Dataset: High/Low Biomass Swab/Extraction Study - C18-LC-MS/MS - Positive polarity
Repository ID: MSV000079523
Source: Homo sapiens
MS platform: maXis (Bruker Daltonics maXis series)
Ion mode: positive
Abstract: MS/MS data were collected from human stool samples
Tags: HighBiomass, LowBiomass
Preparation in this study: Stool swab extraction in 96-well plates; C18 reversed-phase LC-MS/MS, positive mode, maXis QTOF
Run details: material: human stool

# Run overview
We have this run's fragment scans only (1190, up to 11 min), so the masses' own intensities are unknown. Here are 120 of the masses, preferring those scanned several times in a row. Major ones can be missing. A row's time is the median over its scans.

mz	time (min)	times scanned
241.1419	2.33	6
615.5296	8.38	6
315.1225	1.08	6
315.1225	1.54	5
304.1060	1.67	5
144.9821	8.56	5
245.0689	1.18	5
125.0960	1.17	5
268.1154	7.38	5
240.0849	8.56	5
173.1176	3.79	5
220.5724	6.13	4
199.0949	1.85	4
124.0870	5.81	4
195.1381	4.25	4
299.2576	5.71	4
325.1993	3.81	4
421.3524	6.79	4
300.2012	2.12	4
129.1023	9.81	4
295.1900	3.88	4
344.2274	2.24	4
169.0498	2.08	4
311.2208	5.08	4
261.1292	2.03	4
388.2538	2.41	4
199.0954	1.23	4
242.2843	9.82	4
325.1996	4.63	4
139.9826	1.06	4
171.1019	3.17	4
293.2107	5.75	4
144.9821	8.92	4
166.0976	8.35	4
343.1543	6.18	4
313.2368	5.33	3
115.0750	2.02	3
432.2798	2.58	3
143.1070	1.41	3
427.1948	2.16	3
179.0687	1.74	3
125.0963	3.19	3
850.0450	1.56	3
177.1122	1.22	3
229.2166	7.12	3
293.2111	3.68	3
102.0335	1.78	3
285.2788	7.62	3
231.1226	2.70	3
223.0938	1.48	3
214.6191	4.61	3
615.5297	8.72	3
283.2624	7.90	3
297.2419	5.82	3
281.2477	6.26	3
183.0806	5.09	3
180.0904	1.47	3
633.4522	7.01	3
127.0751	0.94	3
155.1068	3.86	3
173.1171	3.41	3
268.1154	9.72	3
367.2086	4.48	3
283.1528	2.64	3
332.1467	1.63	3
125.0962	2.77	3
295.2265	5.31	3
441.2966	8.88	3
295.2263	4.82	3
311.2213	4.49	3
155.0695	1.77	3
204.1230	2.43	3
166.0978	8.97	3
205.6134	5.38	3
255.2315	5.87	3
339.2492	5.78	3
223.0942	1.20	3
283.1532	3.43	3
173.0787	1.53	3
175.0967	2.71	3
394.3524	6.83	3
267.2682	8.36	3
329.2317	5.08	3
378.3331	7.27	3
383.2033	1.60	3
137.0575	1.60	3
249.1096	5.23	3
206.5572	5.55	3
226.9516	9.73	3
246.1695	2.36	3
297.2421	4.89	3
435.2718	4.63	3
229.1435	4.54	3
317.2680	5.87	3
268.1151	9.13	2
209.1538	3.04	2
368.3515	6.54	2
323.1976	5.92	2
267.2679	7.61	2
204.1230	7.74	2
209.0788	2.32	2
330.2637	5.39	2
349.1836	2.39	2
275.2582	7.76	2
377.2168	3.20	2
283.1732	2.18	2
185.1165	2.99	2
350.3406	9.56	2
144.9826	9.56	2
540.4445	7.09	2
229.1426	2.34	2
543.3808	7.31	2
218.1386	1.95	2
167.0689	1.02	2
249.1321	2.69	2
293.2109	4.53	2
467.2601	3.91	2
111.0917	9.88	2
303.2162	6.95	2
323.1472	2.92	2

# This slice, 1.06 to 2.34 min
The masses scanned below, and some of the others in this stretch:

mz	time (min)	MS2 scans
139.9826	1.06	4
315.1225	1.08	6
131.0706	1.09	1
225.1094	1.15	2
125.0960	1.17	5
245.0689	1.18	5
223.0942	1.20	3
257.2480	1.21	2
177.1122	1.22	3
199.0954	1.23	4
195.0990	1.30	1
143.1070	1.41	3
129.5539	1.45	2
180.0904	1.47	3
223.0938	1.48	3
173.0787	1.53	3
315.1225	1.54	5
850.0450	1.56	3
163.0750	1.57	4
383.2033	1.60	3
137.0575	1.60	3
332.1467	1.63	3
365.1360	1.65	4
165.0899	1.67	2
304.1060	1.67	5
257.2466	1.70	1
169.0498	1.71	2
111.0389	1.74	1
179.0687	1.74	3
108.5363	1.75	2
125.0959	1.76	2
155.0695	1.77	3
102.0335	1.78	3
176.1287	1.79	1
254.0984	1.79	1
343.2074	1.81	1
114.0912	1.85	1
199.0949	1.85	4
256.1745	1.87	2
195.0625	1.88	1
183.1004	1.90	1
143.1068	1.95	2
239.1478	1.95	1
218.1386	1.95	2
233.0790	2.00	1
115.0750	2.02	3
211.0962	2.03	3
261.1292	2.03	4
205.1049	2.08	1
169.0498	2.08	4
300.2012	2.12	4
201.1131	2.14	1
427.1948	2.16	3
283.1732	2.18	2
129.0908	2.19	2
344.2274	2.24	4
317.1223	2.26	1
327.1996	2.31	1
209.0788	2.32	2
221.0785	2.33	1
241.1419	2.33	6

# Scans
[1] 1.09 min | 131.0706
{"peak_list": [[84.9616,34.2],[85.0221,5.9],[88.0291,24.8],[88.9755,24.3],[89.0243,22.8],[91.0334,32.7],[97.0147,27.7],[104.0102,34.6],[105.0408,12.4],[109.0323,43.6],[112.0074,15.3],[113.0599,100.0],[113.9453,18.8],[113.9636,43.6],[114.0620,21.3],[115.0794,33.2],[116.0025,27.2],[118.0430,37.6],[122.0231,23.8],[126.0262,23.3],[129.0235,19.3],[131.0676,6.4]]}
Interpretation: Ion formula C6H11O3+; adduct and structure open. Much of the strong signal is not assigned to this ion.

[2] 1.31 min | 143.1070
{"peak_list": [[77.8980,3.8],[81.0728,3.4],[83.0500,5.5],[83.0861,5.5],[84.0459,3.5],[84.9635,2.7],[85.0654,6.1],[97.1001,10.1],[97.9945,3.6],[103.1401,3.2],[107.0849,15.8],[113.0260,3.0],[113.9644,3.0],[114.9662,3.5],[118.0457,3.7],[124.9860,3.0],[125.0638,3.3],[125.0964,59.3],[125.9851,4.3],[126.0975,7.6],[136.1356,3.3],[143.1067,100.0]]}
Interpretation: Ion formula C8H15O2+; adduct and structure open. Estimated probability 1.00.
Assigned peaks:
83.0500 = C5H7O+ (loss of C3H8O)
83.0861 = C6H11+ (loss of C2H4O2)
85.0654 = C5H9O+ (loss of C3H6O)
97.1001 = C7H13+ (loss of CH2O2)
107.0849 = C8H11+ (loss of 2 H2O)
125.0964 = C8H13O+ (loss of H2O)
143.1067 = C8H15O2+ (precursor)
Structure candidates for C8H14O2 [M+H]+, most likely first:
0.10 CCCC1CCCC(=O)O1
0.07 gamma-Octanolactone, CCCCC1CCC(=O)O1
0.06 6,7-dimethyloxepan-2-one, CC1CCCC(=O)OC1C
0.77 not listed

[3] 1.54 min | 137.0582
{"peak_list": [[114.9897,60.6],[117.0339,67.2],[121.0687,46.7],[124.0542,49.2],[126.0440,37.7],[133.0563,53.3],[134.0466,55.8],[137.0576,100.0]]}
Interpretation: Ion formula C6H10NaO2+; adduct and structure open. This ion alone may not settle the call. Much of the strong signal is not assigned to this ion.

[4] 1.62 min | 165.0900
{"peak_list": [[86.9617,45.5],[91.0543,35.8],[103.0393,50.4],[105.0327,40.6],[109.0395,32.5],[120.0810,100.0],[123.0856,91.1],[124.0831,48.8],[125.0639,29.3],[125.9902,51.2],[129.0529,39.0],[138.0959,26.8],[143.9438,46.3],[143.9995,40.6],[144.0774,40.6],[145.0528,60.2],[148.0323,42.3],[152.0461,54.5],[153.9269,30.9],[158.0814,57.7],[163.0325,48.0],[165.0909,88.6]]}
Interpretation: Fragments with one fitting formula: 120.0810 C8H10N+, 91.0543 C7H7+. Formula: undetermined. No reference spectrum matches.

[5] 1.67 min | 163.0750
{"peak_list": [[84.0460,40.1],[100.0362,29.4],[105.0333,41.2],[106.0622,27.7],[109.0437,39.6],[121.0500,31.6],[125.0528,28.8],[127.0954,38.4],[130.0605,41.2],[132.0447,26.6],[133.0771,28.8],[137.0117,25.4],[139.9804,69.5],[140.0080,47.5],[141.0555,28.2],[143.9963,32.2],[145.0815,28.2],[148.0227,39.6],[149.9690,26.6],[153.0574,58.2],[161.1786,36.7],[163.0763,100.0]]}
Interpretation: Ion formula probably C10H11O2+. A better scan would help confirm this. Much of the strong signal is not assigned to this ion.

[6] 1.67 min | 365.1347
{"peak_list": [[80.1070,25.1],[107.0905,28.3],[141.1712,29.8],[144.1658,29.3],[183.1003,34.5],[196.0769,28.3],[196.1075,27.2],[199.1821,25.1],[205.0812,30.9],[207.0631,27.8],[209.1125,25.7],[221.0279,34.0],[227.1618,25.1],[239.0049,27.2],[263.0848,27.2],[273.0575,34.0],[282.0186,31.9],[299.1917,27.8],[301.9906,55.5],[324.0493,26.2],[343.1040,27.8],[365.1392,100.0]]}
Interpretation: Ion formula probably C20H22NaO5+. This ion alone may not settle the call. Much of the strong signal is not assigned to this ion.

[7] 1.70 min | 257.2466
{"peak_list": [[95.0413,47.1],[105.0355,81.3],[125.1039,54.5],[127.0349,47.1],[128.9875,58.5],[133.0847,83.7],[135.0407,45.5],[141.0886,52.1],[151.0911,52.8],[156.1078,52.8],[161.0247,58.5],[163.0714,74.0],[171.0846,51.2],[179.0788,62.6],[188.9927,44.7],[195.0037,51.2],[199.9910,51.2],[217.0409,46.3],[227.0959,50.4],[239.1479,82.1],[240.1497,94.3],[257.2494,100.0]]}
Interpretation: Ion formula probably C16H33O2+. A better scan would help confirm this. Much of the strong signal is not assigned to this ion.

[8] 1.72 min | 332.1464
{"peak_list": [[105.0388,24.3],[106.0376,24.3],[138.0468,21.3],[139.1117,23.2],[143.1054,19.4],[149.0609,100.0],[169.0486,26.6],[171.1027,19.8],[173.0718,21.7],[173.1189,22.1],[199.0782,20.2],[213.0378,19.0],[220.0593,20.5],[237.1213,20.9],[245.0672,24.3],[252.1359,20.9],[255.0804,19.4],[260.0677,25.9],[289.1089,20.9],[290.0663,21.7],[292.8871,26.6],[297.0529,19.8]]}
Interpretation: Ion formula probably C18H22NO5+. A better scan would help confirm this. Much of the strong signal is not assigned to this ion.

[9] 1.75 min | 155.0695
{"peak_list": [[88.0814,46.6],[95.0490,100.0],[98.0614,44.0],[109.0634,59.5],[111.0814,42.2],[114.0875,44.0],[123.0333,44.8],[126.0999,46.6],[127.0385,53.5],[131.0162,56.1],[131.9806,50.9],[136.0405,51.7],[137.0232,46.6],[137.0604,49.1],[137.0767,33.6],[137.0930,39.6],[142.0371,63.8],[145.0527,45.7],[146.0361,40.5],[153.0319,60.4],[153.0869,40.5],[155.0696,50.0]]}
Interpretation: Ion formula probably C8H11O3+. A better scan would help confirm this. Much of the strong signal is not assigned to this ion.

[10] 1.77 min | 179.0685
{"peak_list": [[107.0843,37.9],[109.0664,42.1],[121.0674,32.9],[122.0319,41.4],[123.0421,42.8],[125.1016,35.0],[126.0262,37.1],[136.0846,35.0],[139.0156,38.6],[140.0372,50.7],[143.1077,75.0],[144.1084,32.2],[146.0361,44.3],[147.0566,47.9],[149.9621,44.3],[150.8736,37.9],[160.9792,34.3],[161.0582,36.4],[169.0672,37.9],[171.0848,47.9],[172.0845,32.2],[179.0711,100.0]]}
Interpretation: Precursor loses H2O to 161.0582. Fragments with one fitting formula: 109.0664 C7H9O+. Formula: undetermined. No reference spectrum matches.

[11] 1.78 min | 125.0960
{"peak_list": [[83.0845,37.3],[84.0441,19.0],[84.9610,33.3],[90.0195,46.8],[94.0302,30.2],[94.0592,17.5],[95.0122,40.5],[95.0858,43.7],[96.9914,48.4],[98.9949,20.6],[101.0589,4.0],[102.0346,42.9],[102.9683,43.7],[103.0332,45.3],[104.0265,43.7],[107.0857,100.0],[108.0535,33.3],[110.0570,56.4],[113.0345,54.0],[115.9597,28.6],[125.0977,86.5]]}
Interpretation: Precursor loses H2O to 107.0857, CH2O to 95.0858, C2H2O to 83.0845. Fragments with one fitting formula: 107.0857 C8H11+, 95.0858 C7H11+, 83.0845 C6H11+. Formula: undetermined. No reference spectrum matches.

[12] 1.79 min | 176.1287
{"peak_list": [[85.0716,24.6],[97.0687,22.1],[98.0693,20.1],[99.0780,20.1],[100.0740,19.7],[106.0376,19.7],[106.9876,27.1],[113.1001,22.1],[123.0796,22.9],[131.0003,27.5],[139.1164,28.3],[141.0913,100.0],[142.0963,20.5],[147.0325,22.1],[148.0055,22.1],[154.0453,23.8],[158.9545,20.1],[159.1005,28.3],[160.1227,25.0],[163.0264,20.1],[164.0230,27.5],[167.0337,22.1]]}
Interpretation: Ion formula C8H18NO3+; adduct and structure open. Much of the strong signal is not assigned to this ion.

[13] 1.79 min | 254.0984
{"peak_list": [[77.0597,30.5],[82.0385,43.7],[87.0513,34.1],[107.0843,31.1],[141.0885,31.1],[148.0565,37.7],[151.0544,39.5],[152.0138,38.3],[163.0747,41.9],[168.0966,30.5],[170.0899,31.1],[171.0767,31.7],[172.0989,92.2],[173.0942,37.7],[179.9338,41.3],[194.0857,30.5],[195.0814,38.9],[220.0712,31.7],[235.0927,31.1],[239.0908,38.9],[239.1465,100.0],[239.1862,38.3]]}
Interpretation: Precursor loses C3H2O3 to 168.0966. Fragments with one fitting formula: 82.0385 C3H4N3+, 77.0597 C3H9O2+. Formula: undetermined. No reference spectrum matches.

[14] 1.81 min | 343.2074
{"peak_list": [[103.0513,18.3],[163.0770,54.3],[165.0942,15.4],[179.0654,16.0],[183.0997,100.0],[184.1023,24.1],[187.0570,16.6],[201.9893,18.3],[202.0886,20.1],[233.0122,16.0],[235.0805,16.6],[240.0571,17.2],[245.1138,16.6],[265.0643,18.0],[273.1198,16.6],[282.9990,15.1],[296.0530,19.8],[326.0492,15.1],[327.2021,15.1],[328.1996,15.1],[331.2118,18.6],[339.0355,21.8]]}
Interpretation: Ion formula probably C16H32NaO6+. A better scan would help confirm this. Much of the strong signal is not assigned to this ion.

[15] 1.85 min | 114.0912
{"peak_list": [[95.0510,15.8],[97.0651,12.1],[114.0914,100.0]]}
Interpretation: Ion formula C6H12NO+; adduct and structure open.

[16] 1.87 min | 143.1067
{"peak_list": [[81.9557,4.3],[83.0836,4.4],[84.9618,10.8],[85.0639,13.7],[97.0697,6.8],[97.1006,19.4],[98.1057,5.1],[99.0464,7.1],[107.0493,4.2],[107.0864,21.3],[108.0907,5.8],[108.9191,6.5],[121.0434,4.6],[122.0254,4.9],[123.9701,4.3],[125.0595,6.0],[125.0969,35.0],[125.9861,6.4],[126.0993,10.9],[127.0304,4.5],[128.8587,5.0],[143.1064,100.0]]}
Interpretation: C8H15O2+; most likely C8H14O2 as [M+H]+. No structure assigned.

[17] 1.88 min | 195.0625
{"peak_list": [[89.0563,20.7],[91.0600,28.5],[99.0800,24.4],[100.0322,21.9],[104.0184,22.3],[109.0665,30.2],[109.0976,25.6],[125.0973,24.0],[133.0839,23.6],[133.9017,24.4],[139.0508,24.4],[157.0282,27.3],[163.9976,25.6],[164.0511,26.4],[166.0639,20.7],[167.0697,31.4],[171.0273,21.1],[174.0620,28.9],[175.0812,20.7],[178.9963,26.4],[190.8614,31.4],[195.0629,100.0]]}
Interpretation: Ion formula probably C8H12NaO4+. This ion alone may not settle the call. Much of the strong signal is not assigned to this ion.

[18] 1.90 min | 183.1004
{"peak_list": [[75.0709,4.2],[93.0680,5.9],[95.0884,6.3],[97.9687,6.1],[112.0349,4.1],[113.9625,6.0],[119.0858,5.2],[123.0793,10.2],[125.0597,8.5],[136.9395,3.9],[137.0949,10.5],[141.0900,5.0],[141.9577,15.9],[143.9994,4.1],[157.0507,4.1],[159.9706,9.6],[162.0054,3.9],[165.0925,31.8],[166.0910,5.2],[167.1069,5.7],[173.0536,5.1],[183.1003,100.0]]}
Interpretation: Ion formula probably C10H15O3+. A better scan would help confirm this.

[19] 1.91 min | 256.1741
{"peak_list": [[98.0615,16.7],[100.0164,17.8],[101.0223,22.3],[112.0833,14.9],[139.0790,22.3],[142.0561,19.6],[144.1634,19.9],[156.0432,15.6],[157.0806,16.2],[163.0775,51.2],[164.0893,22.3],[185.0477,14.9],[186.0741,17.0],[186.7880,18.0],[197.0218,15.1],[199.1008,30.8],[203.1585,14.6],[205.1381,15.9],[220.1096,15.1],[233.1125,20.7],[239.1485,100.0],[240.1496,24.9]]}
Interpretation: Precursor loses NH3 to 239.1485. Fragments with one fitting formula: 98.0615 C5H8NO+. Formula: undetermined. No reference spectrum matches.

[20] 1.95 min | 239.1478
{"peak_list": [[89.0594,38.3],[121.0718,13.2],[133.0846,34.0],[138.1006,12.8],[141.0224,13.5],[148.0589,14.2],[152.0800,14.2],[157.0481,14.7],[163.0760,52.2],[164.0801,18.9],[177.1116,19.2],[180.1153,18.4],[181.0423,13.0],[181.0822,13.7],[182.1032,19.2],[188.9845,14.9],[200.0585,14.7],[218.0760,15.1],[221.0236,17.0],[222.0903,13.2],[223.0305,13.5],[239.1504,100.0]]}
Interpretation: Fragments with one fitting formula: 89.0594 C4H9O2+. Formula: undetermined. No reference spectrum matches.

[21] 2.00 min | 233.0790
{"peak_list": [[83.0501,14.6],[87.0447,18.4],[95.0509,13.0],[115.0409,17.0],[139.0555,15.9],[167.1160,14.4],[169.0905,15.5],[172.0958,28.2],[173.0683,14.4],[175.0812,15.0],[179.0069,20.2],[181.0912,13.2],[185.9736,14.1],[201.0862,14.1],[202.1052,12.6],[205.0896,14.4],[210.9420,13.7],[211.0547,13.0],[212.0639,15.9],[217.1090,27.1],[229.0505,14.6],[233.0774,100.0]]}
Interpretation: Ion formula probably C11H14NaO4+. This ion alone may not settle the call. Much of the strong signal is not assigned to this ion.

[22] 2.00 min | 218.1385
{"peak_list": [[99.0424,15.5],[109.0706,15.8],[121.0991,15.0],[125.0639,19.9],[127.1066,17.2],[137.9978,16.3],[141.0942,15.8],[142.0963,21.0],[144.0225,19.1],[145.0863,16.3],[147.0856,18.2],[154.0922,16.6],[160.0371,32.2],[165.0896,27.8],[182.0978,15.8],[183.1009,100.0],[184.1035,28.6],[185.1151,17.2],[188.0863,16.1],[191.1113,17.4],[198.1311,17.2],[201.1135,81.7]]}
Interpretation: Ion formula C10H20NO4+; adduct and structure open. Much of the strong signal is not assigned to this ion.

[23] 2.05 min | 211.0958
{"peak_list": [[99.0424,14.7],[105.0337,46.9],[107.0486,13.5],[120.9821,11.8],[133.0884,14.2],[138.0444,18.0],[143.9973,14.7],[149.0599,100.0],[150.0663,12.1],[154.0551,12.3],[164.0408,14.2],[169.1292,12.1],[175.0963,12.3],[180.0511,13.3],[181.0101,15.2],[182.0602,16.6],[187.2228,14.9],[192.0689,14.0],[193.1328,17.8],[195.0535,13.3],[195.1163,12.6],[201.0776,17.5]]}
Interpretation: Ion formula C11H15O4+; adduct and structure open. A better scan would help confirm this. Much of the strong signal is not assigned to this ion.

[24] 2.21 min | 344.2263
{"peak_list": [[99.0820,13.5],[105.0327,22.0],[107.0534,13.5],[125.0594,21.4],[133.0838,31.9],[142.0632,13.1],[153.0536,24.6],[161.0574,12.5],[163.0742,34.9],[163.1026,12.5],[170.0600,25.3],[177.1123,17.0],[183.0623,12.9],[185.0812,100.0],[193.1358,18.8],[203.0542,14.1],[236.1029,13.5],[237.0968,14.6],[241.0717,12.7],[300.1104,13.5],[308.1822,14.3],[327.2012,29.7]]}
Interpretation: Precursor loses NH3 to 327.2012. Fragments with one fitting formula: 99.0820 C6H11O+. Formula: undetermined. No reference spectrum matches.

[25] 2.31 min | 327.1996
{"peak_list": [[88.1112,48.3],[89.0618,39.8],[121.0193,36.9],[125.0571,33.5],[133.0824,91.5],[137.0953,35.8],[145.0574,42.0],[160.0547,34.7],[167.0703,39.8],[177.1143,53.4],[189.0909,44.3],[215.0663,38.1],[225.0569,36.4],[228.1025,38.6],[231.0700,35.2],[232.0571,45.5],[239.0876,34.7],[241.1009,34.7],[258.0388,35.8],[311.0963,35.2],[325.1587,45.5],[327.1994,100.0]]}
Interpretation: Ion formula probably C14H31O8+. A better scan would help confirm this. Much of the strong signal is not assigned to this ion.

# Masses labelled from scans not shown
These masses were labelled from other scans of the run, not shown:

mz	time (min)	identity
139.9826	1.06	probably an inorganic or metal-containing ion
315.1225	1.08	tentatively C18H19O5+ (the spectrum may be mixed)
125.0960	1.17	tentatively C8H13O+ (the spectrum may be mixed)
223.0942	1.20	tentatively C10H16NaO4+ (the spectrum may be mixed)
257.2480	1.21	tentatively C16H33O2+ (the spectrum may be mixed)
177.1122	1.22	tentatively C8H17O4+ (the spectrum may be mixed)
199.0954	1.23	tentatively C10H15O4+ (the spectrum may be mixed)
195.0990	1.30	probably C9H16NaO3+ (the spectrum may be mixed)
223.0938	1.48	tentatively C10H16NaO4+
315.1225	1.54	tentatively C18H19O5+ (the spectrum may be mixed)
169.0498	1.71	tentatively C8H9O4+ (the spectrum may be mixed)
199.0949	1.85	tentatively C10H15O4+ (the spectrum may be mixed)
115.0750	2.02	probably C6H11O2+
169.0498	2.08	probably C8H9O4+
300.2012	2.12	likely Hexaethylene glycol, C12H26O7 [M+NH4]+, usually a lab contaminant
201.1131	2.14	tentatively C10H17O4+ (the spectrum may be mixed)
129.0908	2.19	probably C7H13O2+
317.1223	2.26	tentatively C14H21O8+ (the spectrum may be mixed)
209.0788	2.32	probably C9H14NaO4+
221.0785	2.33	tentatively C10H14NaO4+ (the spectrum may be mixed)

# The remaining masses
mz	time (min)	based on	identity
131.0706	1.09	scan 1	probably C6H11O3+ (the spectrum may be mixed)
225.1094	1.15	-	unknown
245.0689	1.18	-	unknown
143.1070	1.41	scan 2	C8H15O2+
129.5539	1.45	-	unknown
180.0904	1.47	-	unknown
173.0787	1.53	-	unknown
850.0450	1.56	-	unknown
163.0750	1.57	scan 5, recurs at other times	tentatively C10H11O2+ (the spectrum may be mixed) (perhaps background, or a peak's tail)
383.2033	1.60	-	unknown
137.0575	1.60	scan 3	probably C6H10NaO2+ (the spectrum may be mixed)
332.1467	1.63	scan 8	tentatively C18H22NO5+ (the spectrum may be mixed)
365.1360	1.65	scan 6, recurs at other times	tentatively C20H22NaO5+ (the spectrum may be mixed) (perhaps background, or a peak's tail)
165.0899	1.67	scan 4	unknown
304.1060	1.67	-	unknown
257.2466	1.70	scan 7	tentatively C16H33O2+ (the spectrum may be mixed)
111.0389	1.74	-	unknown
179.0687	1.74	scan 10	unknown
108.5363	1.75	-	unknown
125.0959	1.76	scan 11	unknown
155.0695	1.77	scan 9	tentatively C8H11O3+ (the spectrum may be mixed)
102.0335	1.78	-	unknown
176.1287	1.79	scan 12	probably C8H18NO3+ (the spectrum may be mixed)
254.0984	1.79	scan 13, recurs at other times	unknown (perhaps background, or a peak's tail)
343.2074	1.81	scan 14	tentatively C16H32NaO6+ (the spectrum may be mixed)
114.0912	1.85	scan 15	probably C6H12NO+
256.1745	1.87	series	likely an ethoxylated polymer, one of a series 44.026 Da apart in neutral mass
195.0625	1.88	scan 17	tentatively C8H12NaO4+ (the spectrum may be mixed)
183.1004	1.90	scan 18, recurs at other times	tentatively C10H15O3+ (perhaps background, or a peak's tail)
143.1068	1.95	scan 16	probably C8H14O2 [M+H]+
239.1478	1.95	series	likely an ethoxylated polymer, one of a series 44.026 Da apart in neutral mass
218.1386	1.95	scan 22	probably C10H20NO4+ (the spectrum may be mixed)
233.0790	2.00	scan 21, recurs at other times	tentatively C11H14NaO4+ (the spectrum may be mixed) (perhaps background, or a peak's tail)
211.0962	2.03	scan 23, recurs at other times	probably C11H15O4+ (the spectrum may be mixed) (perhaps background, or a peak's tail)
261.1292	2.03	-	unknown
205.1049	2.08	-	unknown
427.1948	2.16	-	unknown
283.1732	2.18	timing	probably [M+H]+ of the molecule that gives 300.2012 (likely Hexaethylene glycol), usually a lab contaminant
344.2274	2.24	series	likely an ethoxylated polymer, one of a series 44.026 Da apart in neutral mass
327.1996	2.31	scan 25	tentatively C14H31O8+ (the spectrum may be mixed), in a PEG-type series, so probably a contaminant
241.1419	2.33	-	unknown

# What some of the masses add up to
- At 2.12 min, 2 masses probably come from one molecule, likely Hexaethylene glycol (C12H26O7), usually a lab contaminant: 300.2012 [M+NH4]+ and 283.1732 [M+H]+.